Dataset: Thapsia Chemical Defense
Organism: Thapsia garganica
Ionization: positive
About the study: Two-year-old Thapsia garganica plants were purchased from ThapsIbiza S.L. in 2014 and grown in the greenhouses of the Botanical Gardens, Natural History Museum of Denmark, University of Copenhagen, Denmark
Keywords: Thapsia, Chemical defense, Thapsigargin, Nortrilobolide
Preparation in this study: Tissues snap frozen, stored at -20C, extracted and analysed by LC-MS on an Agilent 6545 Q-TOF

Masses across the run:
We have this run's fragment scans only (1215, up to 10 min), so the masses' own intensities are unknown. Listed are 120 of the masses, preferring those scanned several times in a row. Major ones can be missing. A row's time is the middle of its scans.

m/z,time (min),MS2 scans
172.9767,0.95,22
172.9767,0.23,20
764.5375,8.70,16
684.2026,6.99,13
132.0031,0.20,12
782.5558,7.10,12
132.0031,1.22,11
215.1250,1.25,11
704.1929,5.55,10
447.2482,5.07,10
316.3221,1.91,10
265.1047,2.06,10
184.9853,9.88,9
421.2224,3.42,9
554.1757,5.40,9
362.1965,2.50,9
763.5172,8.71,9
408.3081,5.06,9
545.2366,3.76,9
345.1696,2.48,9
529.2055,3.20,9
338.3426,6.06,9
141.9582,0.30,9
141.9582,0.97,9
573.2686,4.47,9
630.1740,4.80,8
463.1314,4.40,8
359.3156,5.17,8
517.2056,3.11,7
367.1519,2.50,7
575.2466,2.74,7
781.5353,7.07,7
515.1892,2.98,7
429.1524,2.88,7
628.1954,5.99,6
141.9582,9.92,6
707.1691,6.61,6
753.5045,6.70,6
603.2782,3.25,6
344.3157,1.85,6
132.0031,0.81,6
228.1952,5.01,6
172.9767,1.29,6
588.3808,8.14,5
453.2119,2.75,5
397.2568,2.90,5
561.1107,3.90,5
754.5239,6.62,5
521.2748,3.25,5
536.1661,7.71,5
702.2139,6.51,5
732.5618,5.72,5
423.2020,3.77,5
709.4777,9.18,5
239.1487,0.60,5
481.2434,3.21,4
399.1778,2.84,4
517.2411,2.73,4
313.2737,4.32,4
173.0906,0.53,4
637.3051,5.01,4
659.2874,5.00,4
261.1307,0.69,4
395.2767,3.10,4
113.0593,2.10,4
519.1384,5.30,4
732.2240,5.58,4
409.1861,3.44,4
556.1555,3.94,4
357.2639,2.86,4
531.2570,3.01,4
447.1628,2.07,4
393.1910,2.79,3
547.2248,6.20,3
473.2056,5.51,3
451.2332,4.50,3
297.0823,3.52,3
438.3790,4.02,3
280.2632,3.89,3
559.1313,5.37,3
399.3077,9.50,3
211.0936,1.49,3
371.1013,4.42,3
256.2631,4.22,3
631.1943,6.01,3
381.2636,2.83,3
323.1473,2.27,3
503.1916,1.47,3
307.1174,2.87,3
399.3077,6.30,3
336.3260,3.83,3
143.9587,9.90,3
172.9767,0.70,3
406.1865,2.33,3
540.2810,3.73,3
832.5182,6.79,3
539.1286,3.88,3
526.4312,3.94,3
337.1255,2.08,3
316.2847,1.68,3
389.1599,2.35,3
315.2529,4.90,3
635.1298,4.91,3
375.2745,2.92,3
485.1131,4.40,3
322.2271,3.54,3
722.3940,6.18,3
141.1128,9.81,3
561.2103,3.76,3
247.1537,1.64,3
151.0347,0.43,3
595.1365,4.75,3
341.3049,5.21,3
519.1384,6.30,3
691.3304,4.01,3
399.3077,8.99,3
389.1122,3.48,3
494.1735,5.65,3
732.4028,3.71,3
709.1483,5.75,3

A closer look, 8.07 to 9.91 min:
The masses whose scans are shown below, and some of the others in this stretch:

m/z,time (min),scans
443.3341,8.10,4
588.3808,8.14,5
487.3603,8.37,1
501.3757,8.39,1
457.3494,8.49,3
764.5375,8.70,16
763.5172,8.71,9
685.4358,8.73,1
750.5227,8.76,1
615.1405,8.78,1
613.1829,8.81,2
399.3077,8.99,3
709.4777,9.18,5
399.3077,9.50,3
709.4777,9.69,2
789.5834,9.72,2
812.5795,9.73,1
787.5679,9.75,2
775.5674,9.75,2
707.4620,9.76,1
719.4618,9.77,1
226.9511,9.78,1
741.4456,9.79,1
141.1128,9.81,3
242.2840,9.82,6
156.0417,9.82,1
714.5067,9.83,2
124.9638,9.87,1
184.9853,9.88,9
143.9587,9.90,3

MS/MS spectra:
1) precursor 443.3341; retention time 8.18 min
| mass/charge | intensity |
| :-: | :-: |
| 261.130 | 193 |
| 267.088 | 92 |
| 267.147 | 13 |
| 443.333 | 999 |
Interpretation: Ion formula probably C23H48NaO6+.
Ranked candidates for C23H48O6 [M+Na]+:
  2-[2-[2-[2-(2-tridecoxyethoxy)ethoxy]ethoxy]ethoxy]ethanol, CCCCCCCCCCCCCOCCOCCOCCOCCOCCO 30%
  CC(C)CCCCCCCCCCOCCOCCOCCOCCOCCO 3%
  not listed 67%
Annotated peaks:
  261.130 C10H22NaO6+
  443.333 precursor

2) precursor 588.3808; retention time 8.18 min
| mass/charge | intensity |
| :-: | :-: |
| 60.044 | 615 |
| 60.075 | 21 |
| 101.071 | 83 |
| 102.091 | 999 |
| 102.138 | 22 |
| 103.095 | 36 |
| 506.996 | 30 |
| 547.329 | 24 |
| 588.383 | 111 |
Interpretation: By mass alone: 101.071 C4H9N2O+, 60.044 C2H6NO+.

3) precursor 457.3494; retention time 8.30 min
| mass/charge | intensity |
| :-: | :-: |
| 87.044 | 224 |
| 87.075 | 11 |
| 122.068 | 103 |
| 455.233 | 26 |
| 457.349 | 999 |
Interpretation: Ion formula probably C24H50NaO6+. This scan alone may not settle the call.
Ranked candidates for C24H50O6 [M+Na]+:
  CCCCCCCCCCCCCCOCCOCCOCCOCCOCCO 25%
  not listed 75%
Annotated peaks:
  87.044 C4H7O2+
  457.349 precursor

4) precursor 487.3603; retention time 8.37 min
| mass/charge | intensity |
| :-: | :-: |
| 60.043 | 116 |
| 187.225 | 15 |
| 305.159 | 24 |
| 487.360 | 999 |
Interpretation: Ion formula probably C25H52NaO7+. This scan alone may not settle the call.

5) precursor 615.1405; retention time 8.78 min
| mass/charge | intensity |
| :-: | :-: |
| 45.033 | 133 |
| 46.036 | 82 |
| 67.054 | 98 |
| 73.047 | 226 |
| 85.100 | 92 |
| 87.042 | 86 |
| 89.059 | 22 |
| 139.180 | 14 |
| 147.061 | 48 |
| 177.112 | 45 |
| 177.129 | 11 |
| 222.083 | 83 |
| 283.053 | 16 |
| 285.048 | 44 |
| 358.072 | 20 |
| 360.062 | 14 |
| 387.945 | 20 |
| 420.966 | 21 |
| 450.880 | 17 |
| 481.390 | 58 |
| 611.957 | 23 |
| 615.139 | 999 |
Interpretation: By mass alone: 89.059 C4H9O2+, 85.100 C6H13+, 67.054 C5H7+, 45.033 C2H5O+.

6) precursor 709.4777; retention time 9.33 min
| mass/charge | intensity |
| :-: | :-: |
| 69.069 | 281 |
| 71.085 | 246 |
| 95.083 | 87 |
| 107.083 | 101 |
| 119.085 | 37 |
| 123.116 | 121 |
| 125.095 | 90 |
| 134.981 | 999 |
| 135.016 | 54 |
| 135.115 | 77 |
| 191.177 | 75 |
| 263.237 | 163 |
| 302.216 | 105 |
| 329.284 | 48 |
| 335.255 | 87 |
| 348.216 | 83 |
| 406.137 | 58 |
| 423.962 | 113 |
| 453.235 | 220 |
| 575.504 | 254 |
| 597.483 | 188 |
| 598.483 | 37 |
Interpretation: Likely CCCCCC=CCC=CCCCCCCCC(=O)OC(COC(=O)CCCCCCCCCCCCCCC)COP(=O)(O)OC or a close isomer (C38H71O8P, [M+Na]+).
Ranked candidates for C38H71O8P [M+Na]+:
  CCCCCC=CCC=CCCCCCCCC(=O)OC(COC(=O)CCCCCCCCCCCCCCC)COP(=O)(O)OC 19%
  CCCC=CCC=CCCCCCCCC(=O)OC(COC(=O)CCCCCCCCCCCCCCCCC)COP(=O)(O)OC 9%
  CCCCC=CCCCCCCCCCC(=O)OC(COC(=O)CCCCCCCCCC=CCCCCCC)COP(=O)(O)OC 4%
  not listed 68%
Annotated peaks:
  69.069 C5H9+
  71.085 C5H11+
  123.116 C9H15+
  125.095 C8H13O+
  134.981 CH5NaO4P+
  263.237 C18H31O+
  329.284 C23H37O+
  453.235 C22H39NaO6P+

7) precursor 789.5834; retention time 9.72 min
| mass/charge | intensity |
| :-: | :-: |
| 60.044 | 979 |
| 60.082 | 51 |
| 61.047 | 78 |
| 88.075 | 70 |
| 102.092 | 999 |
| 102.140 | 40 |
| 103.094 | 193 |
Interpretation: By mass alone: 88.075 C4H10NO+, 60.044 C2H6NO+.

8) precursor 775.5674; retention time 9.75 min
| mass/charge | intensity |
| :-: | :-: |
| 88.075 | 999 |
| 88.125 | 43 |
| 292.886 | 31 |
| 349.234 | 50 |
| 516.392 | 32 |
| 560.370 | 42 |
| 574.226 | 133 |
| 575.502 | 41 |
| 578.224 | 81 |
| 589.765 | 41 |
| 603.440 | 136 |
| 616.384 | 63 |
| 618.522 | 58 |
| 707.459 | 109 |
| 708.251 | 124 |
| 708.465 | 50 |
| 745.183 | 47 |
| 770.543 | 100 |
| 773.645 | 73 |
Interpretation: A weak lead: PS 36:0, C42H82NO10P, [M+H-H2O]+. The selected precursor is its M+1 isotope peak.

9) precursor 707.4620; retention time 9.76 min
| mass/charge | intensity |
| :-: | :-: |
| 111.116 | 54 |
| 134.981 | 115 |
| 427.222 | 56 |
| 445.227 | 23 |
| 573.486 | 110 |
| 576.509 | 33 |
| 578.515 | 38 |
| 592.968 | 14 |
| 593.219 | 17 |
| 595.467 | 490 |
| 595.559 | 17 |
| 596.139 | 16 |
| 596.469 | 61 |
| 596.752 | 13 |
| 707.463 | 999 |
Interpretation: Ion C40H68O8P+, likely [M+H]+ of C40H67O8P; structure open.
Ranked candidates for C40H67O8P [M+H]+:
  CCC=CCC=CCC=CCC=CCCCCC(=O)OC(COC(=O)CCCCCCCC=CCC=CCCCCC)COP(=O)(O)OC 10%
  CCC=CCC=CCC=CCC=CCC=CCCCCCC(=O)OC(COC(=O)CCCCCCCC=CCCCC)COP(=O)(O)OC 9%
  CCC=CCC=CCC=CCCCCCCCCCC(=O)OC(COC(=O)CCCCCC=CCC=CCC=CCC)COP(=O)(O)OC 9%
  CCC=CCC=CCC=CCCCCCCCC(=O)OCC(COP(=O)(O)OC)OC(=O)CCCCCCCC=CCC=CCC=CCC 8%
  CCC=CCC=CCC=CCC=CCCCCCCC(=O)OC(COC(=O)CCCCCCCC=CCC=CCCC)COP(=O)(O)OC 8%
  not listed 56%
Annotated peaks:
  111.116 C8H15+
  427.222 C22H36O6P+
  573.486 C37H65O4+
  707.463 precursor

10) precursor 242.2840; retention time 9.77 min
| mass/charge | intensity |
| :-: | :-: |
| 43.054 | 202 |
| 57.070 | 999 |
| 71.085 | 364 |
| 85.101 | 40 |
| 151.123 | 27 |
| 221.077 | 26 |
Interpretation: Ion formula C16H36N+; adduct and structure open.
Annotated peaks:
  43.054 C3H7+
  57.070 C4H9+
  71.085 C5H11+

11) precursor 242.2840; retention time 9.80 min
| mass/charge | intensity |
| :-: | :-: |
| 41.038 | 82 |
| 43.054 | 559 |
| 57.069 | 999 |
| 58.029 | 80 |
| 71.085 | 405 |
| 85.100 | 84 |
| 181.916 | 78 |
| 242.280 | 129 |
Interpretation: Ion formula C16H36N+; adduct and structure open. Likely class: Organonitrogen compounds.
Annotated peaks:
  41.038 C3H5+
  43.054 C3H7+
  57.069 C4H9+
  71.085 C5H11+

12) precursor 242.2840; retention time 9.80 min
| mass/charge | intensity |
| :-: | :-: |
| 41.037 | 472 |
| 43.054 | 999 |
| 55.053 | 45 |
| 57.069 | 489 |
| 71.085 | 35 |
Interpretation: Ion formula C16H36N+; adduct and structure open.
Annotated peaks:
  41.037 C3H5+
  43.054 C3H7+
  55.053 C4H7+
  57.069 C4H9+

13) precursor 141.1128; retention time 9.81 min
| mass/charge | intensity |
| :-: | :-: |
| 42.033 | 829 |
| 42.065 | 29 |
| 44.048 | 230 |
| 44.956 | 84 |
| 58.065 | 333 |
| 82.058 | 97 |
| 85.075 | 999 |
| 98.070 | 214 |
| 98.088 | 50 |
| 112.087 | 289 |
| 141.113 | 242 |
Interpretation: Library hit: Methenamine; C6H12N4; [M+H]+; C1N2CN3CN1CN(C2)C3. Belongs to Organoheterocyclic compounds / Triazinanes.
Annotated peaks:
  42.033 C2H4N+ (C4H9N3 lost)
  44.048 C2H6N+ (C4H7N3 lost)
  58.065 C3H8N+ (C3H5N3 lost)
  85.075 C4H9N2+ (C2H4N2 lost)
  98.070 C4H8N3+ (C2H5N lost)
  112.087 C5H10N3+ (CH3N lost)
  141.113 precursor

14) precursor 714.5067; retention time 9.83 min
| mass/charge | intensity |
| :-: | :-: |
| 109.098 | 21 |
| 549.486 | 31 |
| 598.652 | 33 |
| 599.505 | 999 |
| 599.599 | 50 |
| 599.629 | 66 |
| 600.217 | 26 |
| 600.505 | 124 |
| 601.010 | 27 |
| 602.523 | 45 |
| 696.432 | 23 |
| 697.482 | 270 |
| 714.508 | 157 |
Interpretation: Ion formula C39H73NO8P+; adduct and structure open. Likely class: Glycerophospholipids.
Annotated peaks:
  697.482 C39H70O8P+ (NH3 lost)
  714.508 precursor

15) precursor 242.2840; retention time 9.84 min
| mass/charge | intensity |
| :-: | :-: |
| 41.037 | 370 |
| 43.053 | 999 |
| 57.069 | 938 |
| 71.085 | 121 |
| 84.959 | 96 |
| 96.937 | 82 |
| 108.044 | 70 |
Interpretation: Ion formula C16H36N+; adduct and structure open. Likely class: Organonitrogen compounds.
Annotated peaks:
  41.037 C3H5+
  43.053 C3H7+
  57.069 C4H9+
  71.085 C5H11+

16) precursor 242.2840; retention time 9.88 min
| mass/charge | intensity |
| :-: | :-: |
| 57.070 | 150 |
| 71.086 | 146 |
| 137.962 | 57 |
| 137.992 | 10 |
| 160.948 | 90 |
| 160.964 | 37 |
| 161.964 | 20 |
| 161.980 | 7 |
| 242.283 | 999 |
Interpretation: Ion formula C16H36N+; adduct and structure open. Likely class: Organonitrogen compounds.
Annotated peaks:
  57.070 C4H9+
  71.086 C5H11+
  242.283 precursor

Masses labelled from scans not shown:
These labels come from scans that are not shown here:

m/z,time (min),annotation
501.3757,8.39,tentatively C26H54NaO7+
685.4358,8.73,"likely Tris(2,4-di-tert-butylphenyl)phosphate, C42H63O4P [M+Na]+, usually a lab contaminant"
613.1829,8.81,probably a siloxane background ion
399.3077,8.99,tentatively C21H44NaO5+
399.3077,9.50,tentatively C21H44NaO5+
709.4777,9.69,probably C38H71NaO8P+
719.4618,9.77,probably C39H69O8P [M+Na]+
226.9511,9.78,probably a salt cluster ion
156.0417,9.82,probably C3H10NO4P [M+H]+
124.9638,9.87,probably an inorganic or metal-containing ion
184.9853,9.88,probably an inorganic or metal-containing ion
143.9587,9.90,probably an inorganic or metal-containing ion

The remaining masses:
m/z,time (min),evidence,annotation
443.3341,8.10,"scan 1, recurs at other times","tentatively C23H48NaO6+ (perhaps background, or a peak's tail)"
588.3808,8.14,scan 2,unknown
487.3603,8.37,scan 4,tentatively C25H52NaO7+
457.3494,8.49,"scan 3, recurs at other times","tentatively C24H50NaO6+ (perhaps background, or a peak's tail)"
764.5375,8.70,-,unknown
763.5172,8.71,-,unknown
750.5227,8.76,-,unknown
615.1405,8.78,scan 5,unknown
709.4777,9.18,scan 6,"likely CCCCCC=CCC=CCCCCCCCC(=O)OC(COC(=O)CCCCCCCCCCCCCCC)COP(=O)(O)OC or an isomer, C38H71O8P [M+Na]+"
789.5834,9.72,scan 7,unknown
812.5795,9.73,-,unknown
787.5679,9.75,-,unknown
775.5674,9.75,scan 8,perhaps an isotope peak of C42H81NO9P+
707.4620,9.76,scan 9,probably C40H67O8P [M+H]+
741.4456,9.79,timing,probably [M+2Na-H]+ of the molecule that gives 719.4618 (C39H69O8P)
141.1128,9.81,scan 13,"putatively Methenamine, C6H12N4 [M+H]+, usually a lab contaminant"
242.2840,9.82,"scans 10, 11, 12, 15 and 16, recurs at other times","C16H36N+ (perhaps background, or a peak's tail)"
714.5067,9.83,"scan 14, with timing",probably [M+NH4]+ of the molecule that gives 719.4618 (C39H69O8P)

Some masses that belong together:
- At 9.77 min, 3 masses probably come from one molecule, C39H69O8P: 719.4618 [M+Na]+, 714.5067 [M+NH4]+ and 741.4456 [M+2Na-H]+.